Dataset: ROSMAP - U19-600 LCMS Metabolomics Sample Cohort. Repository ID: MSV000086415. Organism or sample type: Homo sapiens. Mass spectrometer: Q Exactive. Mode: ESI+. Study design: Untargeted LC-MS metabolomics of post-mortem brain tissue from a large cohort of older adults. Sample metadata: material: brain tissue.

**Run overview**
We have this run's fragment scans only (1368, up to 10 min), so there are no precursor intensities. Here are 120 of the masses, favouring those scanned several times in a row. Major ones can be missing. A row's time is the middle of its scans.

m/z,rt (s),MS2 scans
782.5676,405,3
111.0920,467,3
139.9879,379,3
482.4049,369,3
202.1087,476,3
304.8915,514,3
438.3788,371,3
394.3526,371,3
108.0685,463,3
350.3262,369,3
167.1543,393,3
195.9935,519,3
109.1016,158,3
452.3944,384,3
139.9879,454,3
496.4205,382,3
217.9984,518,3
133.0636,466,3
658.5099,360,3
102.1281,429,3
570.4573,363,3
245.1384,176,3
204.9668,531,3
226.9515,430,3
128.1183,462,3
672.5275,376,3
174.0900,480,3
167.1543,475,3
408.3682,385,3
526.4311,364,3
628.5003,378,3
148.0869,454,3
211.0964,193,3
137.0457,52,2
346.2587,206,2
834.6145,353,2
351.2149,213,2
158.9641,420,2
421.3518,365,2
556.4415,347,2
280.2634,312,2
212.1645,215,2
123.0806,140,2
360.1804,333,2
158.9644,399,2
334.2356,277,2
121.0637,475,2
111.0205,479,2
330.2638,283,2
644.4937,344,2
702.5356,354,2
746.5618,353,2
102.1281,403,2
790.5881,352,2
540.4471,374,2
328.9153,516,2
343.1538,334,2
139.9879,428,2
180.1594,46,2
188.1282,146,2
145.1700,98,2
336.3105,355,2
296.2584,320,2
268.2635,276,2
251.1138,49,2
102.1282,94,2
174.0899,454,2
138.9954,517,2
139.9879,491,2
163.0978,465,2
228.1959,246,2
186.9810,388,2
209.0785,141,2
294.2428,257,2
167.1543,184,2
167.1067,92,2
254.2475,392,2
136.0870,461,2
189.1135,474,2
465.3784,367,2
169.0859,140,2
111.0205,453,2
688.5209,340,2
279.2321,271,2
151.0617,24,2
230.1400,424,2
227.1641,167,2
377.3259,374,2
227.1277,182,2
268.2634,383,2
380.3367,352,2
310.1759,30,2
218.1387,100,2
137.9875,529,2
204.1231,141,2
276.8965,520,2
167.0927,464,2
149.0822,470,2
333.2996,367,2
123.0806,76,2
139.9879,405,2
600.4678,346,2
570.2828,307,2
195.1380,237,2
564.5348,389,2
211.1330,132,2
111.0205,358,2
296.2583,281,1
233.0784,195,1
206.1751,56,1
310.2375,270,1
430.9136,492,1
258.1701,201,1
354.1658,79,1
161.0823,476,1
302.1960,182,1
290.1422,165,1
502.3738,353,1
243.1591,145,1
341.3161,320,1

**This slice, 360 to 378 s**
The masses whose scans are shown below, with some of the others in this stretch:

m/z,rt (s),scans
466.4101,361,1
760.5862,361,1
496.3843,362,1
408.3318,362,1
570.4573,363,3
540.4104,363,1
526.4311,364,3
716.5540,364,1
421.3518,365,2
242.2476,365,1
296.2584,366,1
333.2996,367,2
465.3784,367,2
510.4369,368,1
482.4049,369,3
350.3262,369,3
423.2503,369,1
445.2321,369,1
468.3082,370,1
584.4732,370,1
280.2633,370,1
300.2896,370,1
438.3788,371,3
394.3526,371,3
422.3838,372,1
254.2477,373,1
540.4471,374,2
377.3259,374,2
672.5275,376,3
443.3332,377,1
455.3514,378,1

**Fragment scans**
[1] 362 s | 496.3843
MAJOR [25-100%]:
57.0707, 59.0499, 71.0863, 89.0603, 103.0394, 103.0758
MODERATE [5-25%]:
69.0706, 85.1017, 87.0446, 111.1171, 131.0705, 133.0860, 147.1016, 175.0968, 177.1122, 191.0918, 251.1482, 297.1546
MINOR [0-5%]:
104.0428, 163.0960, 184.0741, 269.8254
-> Tentatively CCCCCCCCCCCCCOCCOCCOCCOCCOCCOCC(=O)O or a related isomer (C25H50O8, [M+NH4]+). Confidence 0.59. Class: Carboxylic acids and derivatives.
Peak formulas, by exact mass:
57.0707 C4H9+
59.0499 C3H7O+
69.0706 C5H9+
71.0863 C5H11+
85.1017 C6H13+
87.0446 C4H7O2+
89.0603 C4H9O2+
103.0394 C4H7O3+
103.0758 C5H11O2+
111.1171 C8H15+
131.0705 C6H11O3+
133.0860 C6H13O3+
147.1016 C7H15O3+
163.0960 C7H15O4+
175.0968 C8H15O4+
177.1122 C8H17O4+
191.0918 C8H15O5+
297.1546 C12H25O8+

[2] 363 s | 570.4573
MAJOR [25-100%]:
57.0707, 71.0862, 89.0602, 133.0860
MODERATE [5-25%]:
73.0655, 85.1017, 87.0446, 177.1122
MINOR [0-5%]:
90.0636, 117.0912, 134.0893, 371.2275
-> Tentatively CCCCCCCCCCCCCOCCOCCOCCOCCOCCOCCOCCOCCO or a related isomer (C29H60O9, [M+NH4]+). Confidence 0.52. Class: Organooxygen compounds.
Structure candidates for C29H60O9 [M+NH4]+, most likely first:
0.41 CCCCCCCCCCCCCOCCOCCOCCOCCOCCOCCOCCOCCO
0.10 CC(C)CCCCCCCCCCOCCOCCOCCOCCOCCOCCOCCOCCO
0.49 other
Peak formulas, by exact mass:
57.0707 C4H9+
71.0862 C5H11+
73.0655 C4H9O+
85.1017 C6H13+
87.0446 C4H7O2+
89.0602 C4H9O2+
117.0912 C6H13O2+
133.0860 C6H13O3+
177.1122 C8H17O4+
371.2275 C16H35O9+

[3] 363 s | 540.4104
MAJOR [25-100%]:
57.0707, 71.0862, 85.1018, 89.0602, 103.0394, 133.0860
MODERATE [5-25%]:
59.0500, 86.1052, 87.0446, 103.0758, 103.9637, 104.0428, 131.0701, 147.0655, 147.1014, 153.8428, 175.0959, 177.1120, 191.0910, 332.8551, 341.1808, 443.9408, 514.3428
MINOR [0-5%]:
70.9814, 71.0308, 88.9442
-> Tentatively CCCCCCCCCCCCCOCCOCCOCCOCCOCCOCCOCC(=O)O or a related isomer (C27H54O9, [M+NH4]+). Confidence 0.65. Class: Carboxylic acids and derivatives.
Peak formulas, by exact mass:
57.0707 C4H9+
59.0500 C3H7O+
71.0862 C5H11+
85.1018 C6H13+
87.0446 C4H7O2+
89.0602 C4H9O2+
103.0394 C4H7O3+
103.0758 C5H11O2+
131.0701 C6H11O3+
133.0860 C6H13O3+
147.0655 C6H11O4+
147.1014 C7H15O3+
175.0959 C8H15O4+
177.1120 C8H17O4+
191.0910 C8H15O5+
341.1808 C14H29O9+

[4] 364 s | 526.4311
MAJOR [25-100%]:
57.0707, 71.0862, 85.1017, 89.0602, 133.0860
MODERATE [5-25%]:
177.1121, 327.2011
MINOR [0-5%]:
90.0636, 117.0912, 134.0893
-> Tentatively CCCCCCCCCCCCCOCCOCCOCCOCCOCCOCCOCCO or a related isomer (C27H56O8, [M+NH4]+). Confidence 0.69. Class: Organooxygen compounds.
Peak formulas, by exact mass:
57.0707 C4H9+
71.0862 C5H11+
85.1017 C6H13+
117.0912 C6H13O2+
327.2011 C14H31O8+

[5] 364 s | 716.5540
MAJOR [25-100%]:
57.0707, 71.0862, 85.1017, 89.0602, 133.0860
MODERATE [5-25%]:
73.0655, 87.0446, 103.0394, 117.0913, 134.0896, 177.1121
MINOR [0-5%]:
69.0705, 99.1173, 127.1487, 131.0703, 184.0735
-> Tentatively CCCCCCCCCCCCCCOCCOCCOCCOCCOCCOCCOCCOCCOCCOCCOCCO or a related isomer (C36H74O12, [M+NH4]+). Confidence 0.56. Class: Organooxygen compounds.
Peak formulas, by exact mass:
57.0707 C4H9+
69.0705 C5H9+
71.0862 C5H11+
73.0655 C4H9O+
85.1017 C6H13+
87.0446 C4H7O2+
89.0602 C4H9O2+
99.1173 C7H15+
103.0394 C4H7O3+
117.0913 C6H13O2+
127.1487 C9H19+
131.0703 C6H11O3+
133.0860 C6H13O3+
177.1121 C8H17O4+

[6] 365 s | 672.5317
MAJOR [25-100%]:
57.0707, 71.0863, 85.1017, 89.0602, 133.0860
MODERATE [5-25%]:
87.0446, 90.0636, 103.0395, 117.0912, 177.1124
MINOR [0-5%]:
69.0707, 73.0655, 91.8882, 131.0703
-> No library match. Formula: undetermined. Low-mass fragments fit 133.0860 C6H13O3+, 117.0912 C6H13O2+, 103.0395 C4H7O3+, 89.0602 C4H9O2+, 87.0446 C4H7O2+, 85.1017 C6H13+.

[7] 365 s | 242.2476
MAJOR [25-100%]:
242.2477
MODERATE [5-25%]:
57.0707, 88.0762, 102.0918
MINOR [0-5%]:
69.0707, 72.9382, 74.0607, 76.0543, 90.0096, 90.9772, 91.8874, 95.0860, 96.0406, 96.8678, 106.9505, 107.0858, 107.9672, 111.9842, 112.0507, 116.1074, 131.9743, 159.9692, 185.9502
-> Tentatively Pentadecanamide, CCCCCCCCCCCCCCC(N)=O or a related isomer (C15H31NO, [M+H]+). Confidence 0.57. Class: Fatty Acyls.
Peak formulas, by exact mass:
57.0707 C4H9+
69.0707 C5H9+
74.0607 C3H8NO+
88.0762 C4H10NO+
95.0860 C7H11+
102.0918 C5H12NO+
107.0858 C8H11+
116.1074 C6H14NO+
242.2477 C15H32NO+ (precursor)

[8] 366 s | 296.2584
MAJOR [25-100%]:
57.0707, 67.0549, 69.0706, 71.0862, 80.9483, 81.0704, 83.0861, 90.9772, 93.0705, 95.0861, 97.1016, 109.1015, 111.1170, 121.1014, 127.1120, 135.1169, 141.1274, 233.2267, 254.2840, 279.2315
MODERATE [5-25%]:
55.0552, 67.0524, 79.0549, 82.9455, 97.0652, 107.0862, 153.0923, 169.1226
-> C18H34NO2+; most likely C18H30O2 as [M+NH4]+. No structure assigned. Confidence 0.74.
Peak formulas, by exact mass:
55.0552 C4H7+
57.0707 C4H9+
67.0549 C5H7+
69.0706 C5H9+
71.0862 C5H11+
79.0549 C6H7+
81.0704 C6H9+
83.0861 C6H11+
93.0705 C7H9+
95.0861 C7H11+
97.0652 C6H9O+
97.1016 C7H13+
107.0862 C8H11+
109.1015 C8H13+
111.1170 C8H15+
121.1014 C9H13+
127.1120 C8H15O+
135.1169 C10H15+
141.1274 C9H17O+
153.0923 C9H13O2+
169.1226 C10H17O2+
233.2267 C17H29+ (CH5NO2 lost)
279.2315 C18H31O2+ (NH3 lost)

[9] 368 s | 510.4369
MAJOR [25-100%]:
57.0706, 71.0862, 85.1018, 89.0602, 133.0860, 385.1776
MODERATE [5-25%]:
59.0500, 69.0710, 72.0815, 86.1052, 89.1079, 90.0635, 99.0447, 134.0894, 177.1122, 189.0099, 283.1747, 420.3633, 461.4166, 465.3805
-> Tentatively CCCCCCCCCCCCCCCOCCOCCOCCOCCOCCOCCO or a related isomer (C27H56O7, [M+NH4]+). Confidence 0.62. Class: Organooxygen compounds.
Peak formulas, by exact mass:
57.0706 C4H9+
59.0500 C3H7O+
69.0710 C5H9+
71.0862 C5H11+
85.1018 C6H13+
99.0447 C5H7O2+
465.3805 C25H53O7+ (C2H7N lost)

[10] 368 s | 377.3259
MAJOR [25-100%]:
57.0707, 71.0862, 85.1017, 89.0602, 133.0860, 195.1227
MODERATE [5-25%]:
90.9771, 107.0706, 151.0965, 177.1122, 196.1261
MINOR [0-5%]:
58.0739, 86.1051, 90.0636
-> Tentatively 2-[2-[2-(2-tridecoxyethoxy)ethoxy]ethoxy]ethanol, CCCCCCCCCCCCCOCCOCCOCCOCCO or a related isomer (C21H44O5, [M+H]+). Confidence 0.58. Class: Organooxygen compounds.
Peak formulas, by exact mass:
57.0707 C4H9+
71.0862 C5H11+
85.1017 C6H13+
107.0706 C4H11O3+
151.0965 C6H15O4+
195.1227 C8H19O5+

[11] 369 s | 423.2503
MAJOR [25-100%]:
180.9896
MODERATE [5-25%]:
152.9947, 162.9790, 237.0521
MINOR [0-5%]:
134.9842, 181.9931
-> Tentatively dibutyl 2-dibutoxyphosphorylbutanedioate, CCCCOC(=O)CC(C(=O)OCCCC)P(=O)(OCCCC)OCCCC (C20H39O7P, [M+H]+). Confidence 0.63. Class: Organic phosphonic acids and derivatives.
Structure candidates for C20H39O7P [M+H]+, most likely first:
0.63 dibutyl 2-dibutoxyphosphorylbutanedioate, CCCCOC(=O)CC(C(=O)OCCCC)P(=O)(OCCCC)OCCCC
0.37 other
Peak formulas, by exact mass:
134.9842 C3H4O4P+
152.9947 C3H6O5P+
162.9790 C4H4O5P+
180.9896 C4H6O6P+
237.0521 C8H14O6P+

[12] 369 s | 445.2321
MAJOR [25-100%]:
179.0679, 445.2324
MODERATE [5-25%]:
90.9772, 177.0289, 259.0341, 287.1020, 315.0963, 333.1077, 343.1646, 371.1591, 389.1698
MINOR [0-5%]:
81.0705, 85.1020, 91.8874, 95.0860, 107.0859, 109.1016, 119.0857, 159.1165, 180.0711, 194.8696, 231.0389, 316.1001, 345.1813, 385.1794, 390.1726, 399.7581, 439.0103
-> Comes out with scan 11, and the two masses fit one molecule, C20H39O7P, as [M+H]+ there and [M+Na]+ here. Tentatively dibutyl 2-dibutoxyphosphorylbutanedioate, CCCCOC(=O)CC(C(=O)OCCCC)P(=O)(OCCCC)OCCCC (C20H39O7P, [M+Na]+). Confidence 0.52. Class: Organic phosphonic acids and derivatives.
Structure candidates for C20H39O7P [M+Na]+, most likely first:
0.52 dibutyl 2-dibutoxyphosphorylbutanedioate, CCCCOC(=O)CC(C(=O)OCCCC)P(=O)(OCCCC)OCCCC
0.06 CC(C)COC(=O)CC(C(=O)OCC(C)C)P(=O)(OCC(C)C)OCC(C)C (in silico)
0.42 other
Peak formulas, by exact mass:
81.0705 C6H9+
85.1020 C6H13+
95.0860 C7H11+
107.0859 C8H11+
109.1016 C8H13+
119.0857 C9H11+
159.1165 C12H15+
177.0289 C4H11NaO4P+
179.0679 C8H12NaO3+
231.0389 C7H13NaO5P+
259.0341 C8H13NaO6P+
287.1020 C11H21NaO5P+
333.1077 C12H23NaO7P+
343.1646 C15H29NaO5P+
345.1813 C15H31NaO5P+
371.1591 C16H29NaO6P+ (C4H10O lost)
389.1698 C16H31NaO7P+ (C4H8 lost)
445.2324 C20H39NaO7P+ (precursor)

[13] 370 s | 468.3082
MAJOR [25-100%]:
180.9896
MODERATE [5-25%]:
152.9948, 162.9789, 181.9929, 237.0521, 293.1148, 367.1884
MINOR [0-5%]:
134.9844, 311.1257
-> C22H47NO7P+; most likely C22H43O7P as [M+NH4]+. No structure assigned. Confidence 0.74.
Peak formulas, by exact mass:
134.9844 C3H4O4P+
152.9948 C3H6O5P+
162.9789 C4H4O5P+
180.9896 C4H6O6P+
237.0521 C8H14O6P+
311.1257 C12H24O7P+
367.1884 C16H32O7P+

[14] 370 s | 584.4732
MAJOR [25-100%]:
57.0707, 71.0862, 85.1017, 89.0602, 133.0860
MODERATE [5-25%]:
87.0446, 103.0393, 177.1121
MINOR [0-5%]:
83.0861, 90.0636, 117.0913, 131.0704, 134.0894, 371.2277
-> Tentatively CCCCCCCCCCCCCCOCCOCCOCCOCCOCCOCCOCCOCCO or a related isomer (C30H62O9, [M+NH4]+). Confidence 0.50. Class: Organooxygen compounds.
Peak formulas, by exact mass:
57.0707 C4H9+
71.0862 C5H11+
83.0861 C6H11+
85.1017 C6H13+
87.0446 C4H7O2+
89.0602 C4H9O2+
103.0393 C4H7O3+
117.0913 C6H13O2+
131.0704 C6H11O3+
133.0860 C6H13O3+
177.1121 C8H17O4+
371.2277 C16H35O9+

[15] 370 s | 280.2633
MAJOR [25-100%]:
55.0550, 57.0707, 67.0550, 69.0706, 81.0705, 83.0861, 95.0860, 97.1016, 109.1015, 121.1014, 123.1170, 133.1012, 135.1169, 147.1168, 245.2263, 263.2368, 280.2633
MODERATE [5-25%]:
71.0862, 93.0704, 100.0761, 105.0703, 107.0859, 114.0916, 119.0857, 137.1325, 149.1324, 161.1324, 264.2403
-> A weak lead: FA 18:2 amide, C18H33NO, [M+H]+. Confidence 0.66.
Peak formulas, by exact mass:
55.0550 C4H7+
57.0707 C4H9+
67.0550 C5H7+
69.0706 C5H9+
71.0862 C5H11+
81.0705 C6H9+
83.0861 C6H11+
93.0704 C7H9+
95.0860 C7H11+
97.1016 C7H13+
100.0761 C5H10NO+
105.0703 C8H9+
107.0859 C8H11+
109.1015 C8H13+
114.0916 C6H12NO+
119.0857 C9H11+
121.1014 C9H13+
123.1170 C9H15+
133.1012 C10H13+
135.1169 C10H15+
137.1325 C10H17+
147.1168 C11H15+
149.1324 C11H17+
245.2263 C18H29+ (H2O + NH3 lost)
263.2368 C18H31O+ (NH3 lost)
280.2633 C18H34NO+ (precursor)

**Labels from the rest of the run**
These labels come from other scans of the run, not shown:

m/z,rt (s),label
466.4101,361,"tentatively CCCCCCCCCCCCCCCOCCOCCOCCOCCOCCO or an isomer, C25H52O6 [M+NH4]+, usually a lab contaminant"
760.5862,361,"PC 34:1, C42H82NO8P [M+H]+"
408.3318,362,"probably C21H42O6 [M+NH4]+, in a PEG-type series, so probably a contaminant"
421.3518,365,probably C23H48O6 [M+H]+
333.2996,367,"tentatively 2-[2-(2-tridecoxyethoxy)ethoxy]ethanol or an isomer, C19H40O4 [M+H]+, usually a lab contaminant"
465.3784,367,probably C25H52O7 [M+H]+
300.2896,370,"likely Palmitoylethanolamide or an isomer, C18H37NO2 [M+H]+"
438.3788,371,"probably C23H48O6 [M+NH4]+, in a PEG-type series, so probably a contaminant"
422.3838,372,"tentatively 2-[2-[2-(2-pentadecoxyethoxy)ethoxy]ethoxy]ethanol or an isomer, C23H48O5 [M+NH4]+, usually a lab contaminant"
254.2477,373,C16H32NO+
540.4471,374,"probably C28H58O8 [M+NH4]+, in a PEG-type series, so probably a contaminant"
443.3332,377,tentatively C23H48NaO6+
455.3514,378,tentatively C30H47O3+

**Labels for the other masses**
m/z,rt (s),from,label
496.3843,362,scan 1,"tentatively CCCCCCCCCCCCCOCCOCCOCCOCCOCCOCC(=O)O or an isomer, C25H50O8 [M+NH4]+, usually a lab contaminant"
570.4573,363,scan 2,"tentatively CCCCCCCCCCCCCOCCOCCOCCOCCOCCOCCOCCOCCO or an isomer, C29H60O9 [M+NH4]+, usually a lab contaminant"
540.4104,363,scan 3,"tentatively CCCCCCCCCCCCCOCCOCCOCCOCCOCCOCCOCC(=O)O or an isomer, C27H54O9 [M+NH4]+, usually a lab contaminant"
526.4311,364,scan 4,"tentatively CCCCCCCCCCCCCOCCOCCOCCOCCOCCOCCOCCO or an isomer, C27H56O8 [M+NH4]+, usually a lab contaminant"
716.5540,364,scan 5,"tentatively CCCCCCCCCCCCCCOCCOCCOCCOCCOCCOCCOCCOCCOCCOCCOCCO or an isomer, C36H74O12 [M+NH4]+, usually a lab contaminant"
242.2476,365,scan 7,"tentatively Pentadecanamide or an isomer, C15H31NO [M+H]+"
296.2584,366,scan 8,probably C18H30O2 [M+NH4]+
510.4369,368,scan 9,"tentatively CCCCCCCCCCCCCCCOCCOCCOCCOCCOCCOCCO or an isomer, C27H56O7 [M+NH4]+, usually a lab contaminant"
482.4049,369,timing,probably [M+NH4]+ of the molecule that gives 465.3784 (C25H52O7)
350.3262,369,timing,"probably [M+NH4]+ of the molecule that gives 333.2996 (tentatively 2-[2-(2-tridecoxyethoxy)ethoxy]ethanol or an isomer), usually a lab contaminant"
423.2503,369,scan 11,"tentatively dibutyl 2-dibutoxyphosphorylbutanedioate, C20H39O7P [M+H]+, usually a lab contaminant"
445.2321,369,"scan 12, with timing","probably [M+Na]+ of the molecule that gives 423.2503 (tentatively dibutyl 2-dibutoxyphosphorylbutanedioate), usually a lab contaminant"
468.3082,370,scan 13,probably C22H43O7P [M+NH4]+
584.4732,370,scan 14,"tentatively CCCCCCCCCCCCCCOCCOCCOCCOCCOCCOCCOCCOCCO or an isomer, C30H62O9 [M+NH4]+, usually a lab contaminant"
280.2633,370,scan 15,"tentatively FA 18:2 amide, C18H33NO [M+H]+"
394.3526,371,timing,"probably [M+NH4]+ of the molecule that gives 377.3259 (C21H44O5), usually a lab contaminant"
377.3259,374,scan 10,"tentatively 2-[2-[2-(2-tridecoxyethoxy)ethoxy]ethoxy]ethanol or an isomer, C21H44O5 [M+H]+, usually a lab contaminant"
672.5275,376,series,"likely an ethoxylated polymer, one of a series 44.026 Da apart in neutral mass"

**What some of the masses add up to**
- At 367 s, 2 masses probably come from one molecule, tentatively 2-[2-(2-tridecoxyethoxy)ethoxy]ethanol or an isomer (C19H40O4), usually a lab contaminant: 333.2996 [M+H]+ and 350.3262 [M+NH4]+.
- At 367 s, 2 masses probably come from one molecule, C25H52O7: 465.3784 [M+H]+ and 482.4049 [M+NH4]+.
- At 369 s, 2 masses probably come from one molecule, tentatively dibutyl 2-dibutoxyphosphorylbutanedioate (C20H39O7P), usually a lab contaminant: 423.2503 [M+H]+ and 445.2321 [M+Na]+.
- At 374 s, 2 masses probably come from one molecule, tentatively 2-[2-[2-(2-tridecoxyethoxy)ethoxy]ethoxy]ethanol or an isomer (C21H44O5), usually a lab contaminant: 377.3259 [M+H]+ and 394.3526 [M+NH4]+.